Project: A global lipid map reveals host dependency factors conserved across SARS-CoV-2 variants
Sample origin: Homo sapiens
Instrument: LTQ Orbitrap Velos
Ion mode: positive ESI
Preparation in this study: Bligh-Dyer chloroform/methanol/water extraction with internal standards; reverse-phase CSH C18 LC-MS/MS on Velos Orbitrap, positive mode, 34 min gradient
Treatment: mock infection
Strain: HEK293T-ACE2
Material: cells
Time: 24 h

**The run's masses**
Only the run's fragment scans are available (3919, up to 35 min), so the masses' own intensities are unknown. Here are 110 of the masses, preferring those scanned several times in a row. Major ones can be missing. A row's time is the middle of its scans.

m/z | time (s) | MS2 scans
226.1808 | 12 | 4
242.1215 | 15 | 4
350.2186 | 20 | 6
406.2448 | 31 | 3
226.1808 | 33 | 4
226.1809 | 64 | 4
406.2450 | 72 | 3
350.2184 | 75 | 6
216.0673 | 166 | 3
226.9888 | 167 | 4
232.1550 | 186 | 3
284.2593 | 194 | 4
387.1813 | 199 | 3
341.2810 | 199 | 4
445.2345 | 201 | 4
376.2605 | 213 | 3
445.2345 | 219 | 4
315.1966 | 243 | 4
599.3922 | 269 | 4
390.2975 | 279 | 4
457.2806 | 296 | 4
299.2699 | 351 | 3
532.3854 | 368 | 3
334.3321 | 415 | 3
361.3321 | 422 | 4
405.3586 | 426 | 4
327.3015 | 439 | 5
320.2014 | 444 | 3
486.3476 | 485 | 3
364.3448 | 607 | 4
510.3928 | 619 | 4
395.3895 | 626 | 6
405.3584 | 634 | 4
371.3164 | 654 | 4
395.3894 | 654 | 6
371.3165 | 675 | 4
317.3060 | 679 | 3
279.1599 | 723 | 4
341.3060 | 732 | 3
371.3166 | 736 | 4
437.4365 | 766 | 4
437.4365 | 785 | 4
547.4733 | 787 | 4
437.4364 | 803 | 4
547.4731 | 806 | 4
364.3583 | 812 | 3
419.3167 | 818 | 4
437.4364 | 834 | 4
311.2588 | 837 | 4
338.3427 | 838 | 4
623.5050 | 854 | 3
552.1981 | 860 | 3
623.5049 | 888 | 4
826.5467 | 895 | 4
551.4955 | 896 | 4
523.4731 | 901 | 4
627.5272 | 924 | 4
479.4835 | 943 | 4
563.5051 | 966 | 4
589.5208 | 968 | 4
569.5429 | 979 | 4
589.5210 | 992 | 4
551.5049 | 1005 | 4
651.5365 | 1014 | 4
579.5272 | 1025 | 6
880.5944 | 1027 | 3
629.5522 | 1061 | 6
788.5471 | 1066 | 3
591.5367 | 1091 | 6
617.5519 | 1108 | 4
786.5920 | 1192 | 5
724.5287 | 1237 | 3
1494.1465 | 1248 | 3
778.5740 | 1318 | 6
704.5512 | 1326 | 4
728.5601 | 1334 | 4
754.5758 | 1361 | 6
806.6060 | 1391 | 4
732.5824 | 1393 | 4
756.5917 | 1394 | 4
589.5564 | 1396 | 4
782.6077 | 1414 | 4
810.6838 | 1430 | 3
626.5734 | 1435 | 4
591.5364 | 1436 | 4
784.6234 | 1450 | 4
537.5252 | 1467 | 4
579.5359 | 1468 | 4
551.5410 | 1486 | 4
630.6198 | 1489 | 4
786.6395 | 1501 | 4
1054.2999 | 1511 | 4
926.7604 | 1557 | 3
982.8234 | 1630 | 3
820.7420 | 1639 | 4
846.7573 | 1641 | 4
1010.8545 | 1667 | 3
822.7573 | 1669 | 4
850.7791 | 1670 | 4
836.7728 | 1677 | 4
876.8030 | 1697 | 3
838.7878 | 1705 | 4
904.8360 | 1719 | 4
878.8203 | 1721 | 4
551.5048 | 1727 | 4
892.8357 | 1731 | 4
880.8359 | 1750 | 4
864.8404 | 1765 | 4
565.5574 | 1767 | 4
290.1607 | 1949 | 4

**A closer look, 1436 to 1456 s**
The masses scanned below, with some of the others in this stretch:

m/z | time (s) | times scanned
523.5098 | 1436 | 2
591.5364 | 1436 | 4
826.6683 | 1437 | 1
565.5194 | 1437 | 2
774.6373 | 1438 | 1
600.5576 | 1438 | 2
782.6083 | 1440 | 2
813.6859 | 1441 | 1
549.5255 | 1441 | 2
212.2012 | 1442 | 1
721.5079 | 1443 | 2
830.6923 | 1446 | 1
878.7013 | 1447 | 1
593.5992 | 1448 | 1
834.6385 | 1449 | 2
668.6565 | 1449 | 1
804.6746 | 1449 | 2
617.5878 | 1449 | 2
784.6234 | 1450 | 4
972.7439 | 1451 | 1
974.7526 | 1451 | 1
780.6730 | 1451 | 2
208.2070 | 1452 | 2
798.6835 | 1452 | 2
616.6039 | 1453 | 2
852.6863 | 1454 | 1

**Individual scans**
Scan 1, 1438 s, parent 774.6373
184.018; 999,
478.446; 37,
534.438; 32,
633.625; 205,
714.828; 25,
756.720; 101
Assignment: Tentative composition C44H89NO7P+. This scan alone may not settle the call. Much of the strong signal is not assigned to this ion.

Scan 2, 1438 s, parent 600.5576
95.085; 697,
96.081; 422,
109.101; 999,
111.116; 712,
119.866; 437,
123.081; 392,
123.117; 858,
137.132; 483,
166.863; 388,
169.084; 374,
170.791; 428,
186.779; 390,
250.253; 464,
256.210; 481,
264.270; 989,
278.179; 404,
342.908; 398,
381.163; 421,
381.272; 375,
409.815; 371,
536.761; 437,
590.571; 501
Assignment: Ion formula C36H74NO5+; adduct and structure open. Likely class: Glycerolipids.
Peaks:
95.085 C7H11+
109.101 C8H13+
111.116 C8H15+
123.081 C8H11O+
123.117 C9H15+
137.132 C10H17+
250.253 C17H32N+
264.270 C18H34N+

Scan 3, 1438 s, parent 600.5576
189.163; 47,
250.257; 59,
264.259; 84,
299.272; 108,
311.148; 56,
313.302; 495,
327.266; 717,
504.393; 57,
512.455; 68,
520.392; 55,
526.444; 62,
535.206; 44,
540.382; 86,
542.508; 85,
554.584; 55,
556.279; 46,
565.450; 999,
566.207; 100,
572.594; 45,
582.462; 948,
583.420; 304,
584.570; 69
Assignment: Tentative composition C36H74NO5+. This scan alone may not settle the call. Much of the strong signal is not assigned to this ion.

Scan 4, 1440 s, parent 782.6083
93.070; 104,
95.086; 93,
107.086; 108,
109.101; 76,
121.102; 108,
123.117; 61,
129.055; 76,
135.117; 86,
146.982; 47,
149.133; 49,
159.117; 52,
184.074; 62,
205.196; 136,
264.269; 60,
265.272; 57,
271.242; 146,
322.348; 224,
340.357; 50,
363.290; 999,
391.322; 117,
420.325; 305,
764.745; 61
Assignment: Ion formula C45H85NO7P+; adduct and structure open. Likely class: Glycerophospholipids.
Peaks:
93.070 C7H9+
95.086 C7H11+
107.086 C8H11+
109.101 C8H13+
121.102 C9H13+
123.117 C9H15+
129.055 C6H9O3+
135.117 C10H15+
149.133 C11H17+
159.117 C12H15+
184.074 C5H15NO4P+
205.196 C15H25+
264.269 C18H34N+
271.242 C20H31+
322.348 C22H44N+
363.290 C23H39O3+
391.322 C25H43O3+
420.325 C22H47NO4P+

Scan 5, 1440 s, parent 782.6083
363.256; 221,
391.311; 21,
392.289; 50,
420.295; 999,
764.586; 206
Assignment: Tentative composition C45H85NO7P+.
Peaks:
363.256 C22H35O4+

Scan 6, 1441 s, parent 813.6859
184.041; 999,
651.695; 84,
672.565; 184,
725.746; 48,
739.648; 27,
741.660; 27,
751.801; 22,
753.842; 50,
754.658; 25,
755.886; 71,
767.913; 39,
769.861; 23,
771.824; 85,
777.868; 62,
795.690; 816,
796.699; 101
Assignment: Tentative composition C47H94N2O6P+. This scan alone may not settle the call.

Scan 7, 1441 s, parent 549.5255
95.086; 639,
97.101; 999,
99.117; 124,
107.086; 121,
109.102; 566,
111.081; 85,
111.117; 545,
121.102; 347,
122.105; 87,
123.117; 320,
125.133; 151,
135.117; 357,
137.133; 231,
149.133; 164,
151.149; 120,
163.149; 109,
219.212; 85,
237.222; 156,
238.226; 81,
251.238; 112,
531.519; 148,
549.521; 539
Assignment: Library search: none. Ranked ion formulas (unconfirmed): C36H69O3+, score 0.81. Assuming C36H69O3+: fragment formulas: 251.238 C17H31O+, 237.222 C16H29O+, 219.212 C16H27+, 163.149 C12H19+, 151.149 C11H19+, 149.133 C11H17+, 137.133 C10H17+, 135.117 C10H15+, 125.133 C9H17+, 123.117 C9H15+, 121.102 C9H13+, 111.117 C8H15+, 111.081 C7H11O+, 109.102 C8H13+, 107.086 C8H11+, 99.117 C7H15+, 97.101 C7H13+, 95.086 C7H11+.

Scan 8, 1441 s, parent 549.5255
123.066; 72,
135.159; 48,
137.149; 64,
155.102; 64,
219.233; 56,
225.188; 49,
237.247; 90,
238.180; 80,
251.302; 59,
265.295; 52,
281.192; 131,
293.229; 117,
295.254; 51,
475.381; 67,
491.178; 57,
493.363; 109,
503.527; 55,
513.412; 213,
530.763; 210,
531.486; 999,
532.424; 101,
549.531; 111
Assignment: Tentative composition C36H69O3+. This scan alone may not settle the call. Much of the strong signal is not assigned to this ion.

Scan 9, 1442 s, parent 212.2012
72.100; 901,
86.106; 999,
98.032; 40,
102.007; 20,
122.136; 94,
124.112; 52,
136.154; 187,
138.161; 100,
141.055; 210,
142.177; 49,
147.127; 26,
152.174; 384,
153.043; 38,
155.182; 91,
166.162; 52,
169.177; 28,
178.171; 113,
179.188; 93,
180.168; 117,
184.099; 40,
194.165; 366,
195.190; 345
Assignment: Tentative composition C13H26NO+. Much of the strong signal is not assigned to this ion.

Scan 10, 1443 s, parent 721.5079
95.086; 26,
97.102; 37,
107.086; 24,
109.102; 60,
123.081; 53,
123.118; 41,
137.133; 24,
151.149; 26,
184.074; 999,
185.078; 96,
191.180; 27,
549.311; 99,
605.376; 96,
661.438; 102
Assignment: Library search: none. No formula scored well. By mass alone: 123.081 C8H11O+, 109.102 C8H13+.

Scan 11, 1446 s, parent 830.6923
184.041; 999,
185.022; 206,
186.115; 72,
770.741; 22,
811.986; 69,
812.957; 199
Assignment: A weak lead: PC O-40:2, C48H94NO7P, [M+H]+. The selected precursor is its M+2 isotope peak.

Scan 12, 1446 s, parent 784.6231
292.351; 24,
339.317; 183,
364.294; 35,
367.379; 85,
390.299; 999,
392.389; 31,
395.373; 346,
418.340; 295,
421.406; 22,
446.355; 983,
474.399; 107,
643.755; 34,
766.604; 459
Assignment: Tentative composition C45H87NO7P+.

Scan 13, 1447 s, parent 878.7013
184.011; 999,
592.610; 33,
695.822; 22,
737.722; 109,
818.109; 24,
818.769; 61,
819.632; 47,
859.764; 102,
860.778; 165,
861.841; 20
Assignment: Tentative composition C52H97NO7P+. This scan alone may not settle the call. Much of the strong signal is not assigned to this ion.

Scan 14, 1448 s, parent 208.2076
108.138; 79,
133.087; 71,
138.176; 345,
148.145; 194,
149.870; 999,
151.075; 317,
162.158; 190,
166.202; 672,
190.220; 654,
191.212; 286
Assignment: Tentative composition C14H26N+. This scan alone may not settle the call. Much of the strong signal is not assigned to this ion.

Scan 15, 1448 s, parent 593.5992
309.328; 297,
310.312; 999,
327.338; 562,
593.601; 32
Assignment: Likely CCCCCCCCCCCCCCCCCC(=O)NCCNC(=O)CCCCCCCCCCCCCCCCC or a close isomer (C38H76N2O2, [M+H]+). Likely class: Fatty Acyls.
Peaks:
309.328 C20H41N2+
310.312 C20H40NO+
327.338 C20H43N2O+
593.601 precursor

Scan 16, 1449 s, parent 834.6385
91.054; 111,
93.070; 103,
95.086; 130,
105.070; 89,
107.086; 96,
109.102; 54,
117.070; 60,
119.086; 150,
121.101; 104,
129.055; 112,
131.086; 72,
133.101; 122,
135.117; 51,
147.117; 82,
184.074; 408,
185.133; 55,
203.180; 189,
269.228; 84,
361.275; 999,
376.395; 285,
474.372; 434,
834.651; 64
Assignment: Ion formula C49H89NO7P+; adduct and structure open. Likely class: Glycerophospholipids.
Peaks:
91.054 C7H7+
93.070 C7H9+
95.086 C7H11+
105.070 C8H9+
107.086 C8H11+
109.102 C8H13+
117.070 C9H9+
119.086 C9H11+
121.101 C9H13+
129.055 C6H9O3+
131.086 C10H11+
133.101 C10H13+
135.117 C10H15+
147.117 C11H15+
184.074 C5H15NO4P+
185.133 C14H17+
203.180 C15H23+
269.228 C20H29+
361.275 C23H37O3+
376.395 C26H50N+
474.372 C26H53NO4P+

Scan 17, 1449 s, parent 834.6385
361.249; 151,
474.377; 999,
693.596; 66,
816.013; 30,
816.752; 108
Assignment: Ion formula C49H89NO7P+; adduct and structure open. This scan alone may not settle the call.

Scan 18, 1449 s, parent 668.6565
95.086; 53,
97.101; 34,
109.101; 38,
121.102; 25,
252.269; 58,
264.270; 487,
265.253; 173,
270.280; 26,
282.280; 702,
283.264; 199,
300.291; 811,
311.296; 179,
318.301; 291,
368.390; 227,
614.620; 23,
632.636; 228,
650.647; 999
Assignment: A weak lead: Cer 42:0;O3, C42H85NO4, [M+H]+.
Peaks:
95.086 C7H11+
252.269 C17H34N+
264.270 C18H34N+
265.253 C18H33O+
282.280 C18H36NO+
283.264 C18H35O2+
300.291 C18H38NO2+
311.296 C20H39O2+
318.301 C18H40NO3+
368.390 C24H50NO+
632.636 C42H82NO2+ loss of 2 H2O
650.647 C42H84NO3+ loss of H2O

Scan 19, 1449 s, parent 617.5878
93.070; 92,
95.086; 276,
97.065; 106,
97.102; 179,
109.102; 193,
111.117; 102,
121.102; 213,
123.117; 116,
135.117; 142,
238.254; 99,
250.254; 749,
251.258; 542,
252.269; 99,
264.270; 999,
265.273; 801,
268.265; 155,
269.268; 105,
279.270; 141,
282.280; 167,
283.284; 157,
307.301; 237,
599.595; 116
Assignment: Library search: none. No formula scored well. By mass alone: 135.117 C10H15+, 123.117 C9H15+, 121.102 C9H13+, 111.117 C8H15+, 109.102 C8H13+, 97.102 C7H13+, 97.065 C6H9O+, 95.086 C7H11+, 93.070 C7H9+.

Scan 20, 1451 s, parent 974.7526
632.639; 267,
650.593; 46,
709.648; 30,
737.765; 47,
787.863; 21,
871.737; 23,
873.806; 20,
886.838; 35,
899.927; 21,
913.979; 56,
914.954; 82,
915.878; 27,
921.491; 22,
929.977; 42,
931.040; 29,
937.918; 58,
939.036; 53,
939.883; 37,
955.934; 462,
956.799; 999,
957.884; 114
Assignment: Tentative composition C54H104NO13+. Much of the strong signal is not assigned to this ion.

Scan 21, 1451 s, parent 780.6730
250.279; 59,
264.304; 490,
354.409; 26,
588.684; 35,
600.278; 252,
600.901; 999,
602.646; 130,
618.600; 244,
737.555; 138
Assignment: Tentative composition C47H90NO7+. Much of the strong signal is not assigned to this ion.

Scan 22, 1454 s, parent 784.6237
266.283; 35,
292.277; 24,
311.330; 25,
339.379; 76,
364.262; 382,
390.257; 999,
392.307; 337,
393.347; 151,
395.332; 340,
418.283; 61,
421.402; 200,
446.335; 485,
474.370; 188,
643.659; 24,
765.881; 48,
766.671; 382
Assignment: A weak lead: PE 40:1, C45H88NO8P, [M+H-H2O]+.
Peaks:
364.262 C18H39NO4P+
474.370 C26H53NO4P+

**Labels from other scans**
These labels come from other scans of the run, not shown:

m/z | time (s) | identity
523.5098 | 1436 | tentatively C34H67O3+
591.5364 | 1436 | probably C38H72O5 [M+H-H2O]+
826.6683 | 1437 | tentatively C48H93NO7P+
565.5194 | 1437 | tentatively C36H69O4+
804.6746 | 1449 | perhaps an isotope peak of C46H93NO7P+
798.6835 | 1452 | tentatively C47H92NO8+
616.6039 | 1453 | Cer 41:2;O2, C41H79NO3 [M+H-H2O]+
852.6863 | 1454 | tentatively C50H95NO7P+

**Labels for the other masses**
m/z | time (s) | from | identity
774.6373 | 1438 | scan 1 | tentatively C44H89NO7P+ (the spectrum may be mixed)
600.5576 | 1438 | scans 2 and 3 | C36H74NO5+
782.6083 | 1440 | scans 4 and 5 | C45H85NO7P+
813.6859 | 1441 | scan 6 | tentatively C47H94N2O6P+
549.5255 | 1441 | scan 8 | tentatively C36H69O3+ (the spectrum may be mixed)
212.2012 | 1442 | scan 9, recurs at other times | tentatively C13H26NO+ (the spectrum may be mixed) (perhaps background, or a peak's tail)
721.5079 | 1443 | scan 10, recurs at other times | unassigned (perhaps background, or a peak's tail)
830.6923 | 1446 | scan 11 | perhaps an isotope peak of C48H95NO7P+
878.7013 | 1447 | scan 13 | tentatively C52H97NO7P+ (the spectrum may be mixed)
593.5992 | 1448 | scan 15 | likely CCCCCCCCCCCCCCCCCC(=O)NCCNC(=O)CCCCCCCCCCCCCCCCC or an isomer, C38H76N2O2 [M+H]+, usually a lab contaminant
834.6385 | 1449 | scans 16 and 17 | C49H89NO7P+
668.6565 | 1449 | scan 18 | tentatively Cer 42:0;O3, C42H85NO4 [M+H]+
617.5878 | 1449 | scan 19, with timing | probably [M+H-NH3]+ of the molecule that gives 616.6039 (Cer 41:2;O2)
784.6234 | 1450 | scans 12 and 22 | tentatively PE 40:1, C45H88NO8P [M+H-H2O]+
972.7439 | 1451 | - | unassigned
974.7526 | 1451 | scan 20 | tentatively C54H104NO13+ (the spectrum may be mixed)
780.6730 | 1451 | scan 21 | tentatively C47H90NO7+ (the spectrum may be mixed)
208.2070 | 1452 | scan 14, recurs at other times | tentatively C14H26N+ (the spectrum may be mixed) (perhaps background, or a peak's tail)

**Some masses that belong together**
- At 1453 s, 2 masses probably come from one molecule, Cer 41:2;O2 (C41H79NO3): 616.6039 [M+H-H2O]+ and 617.5878 [M+H-NH3]+.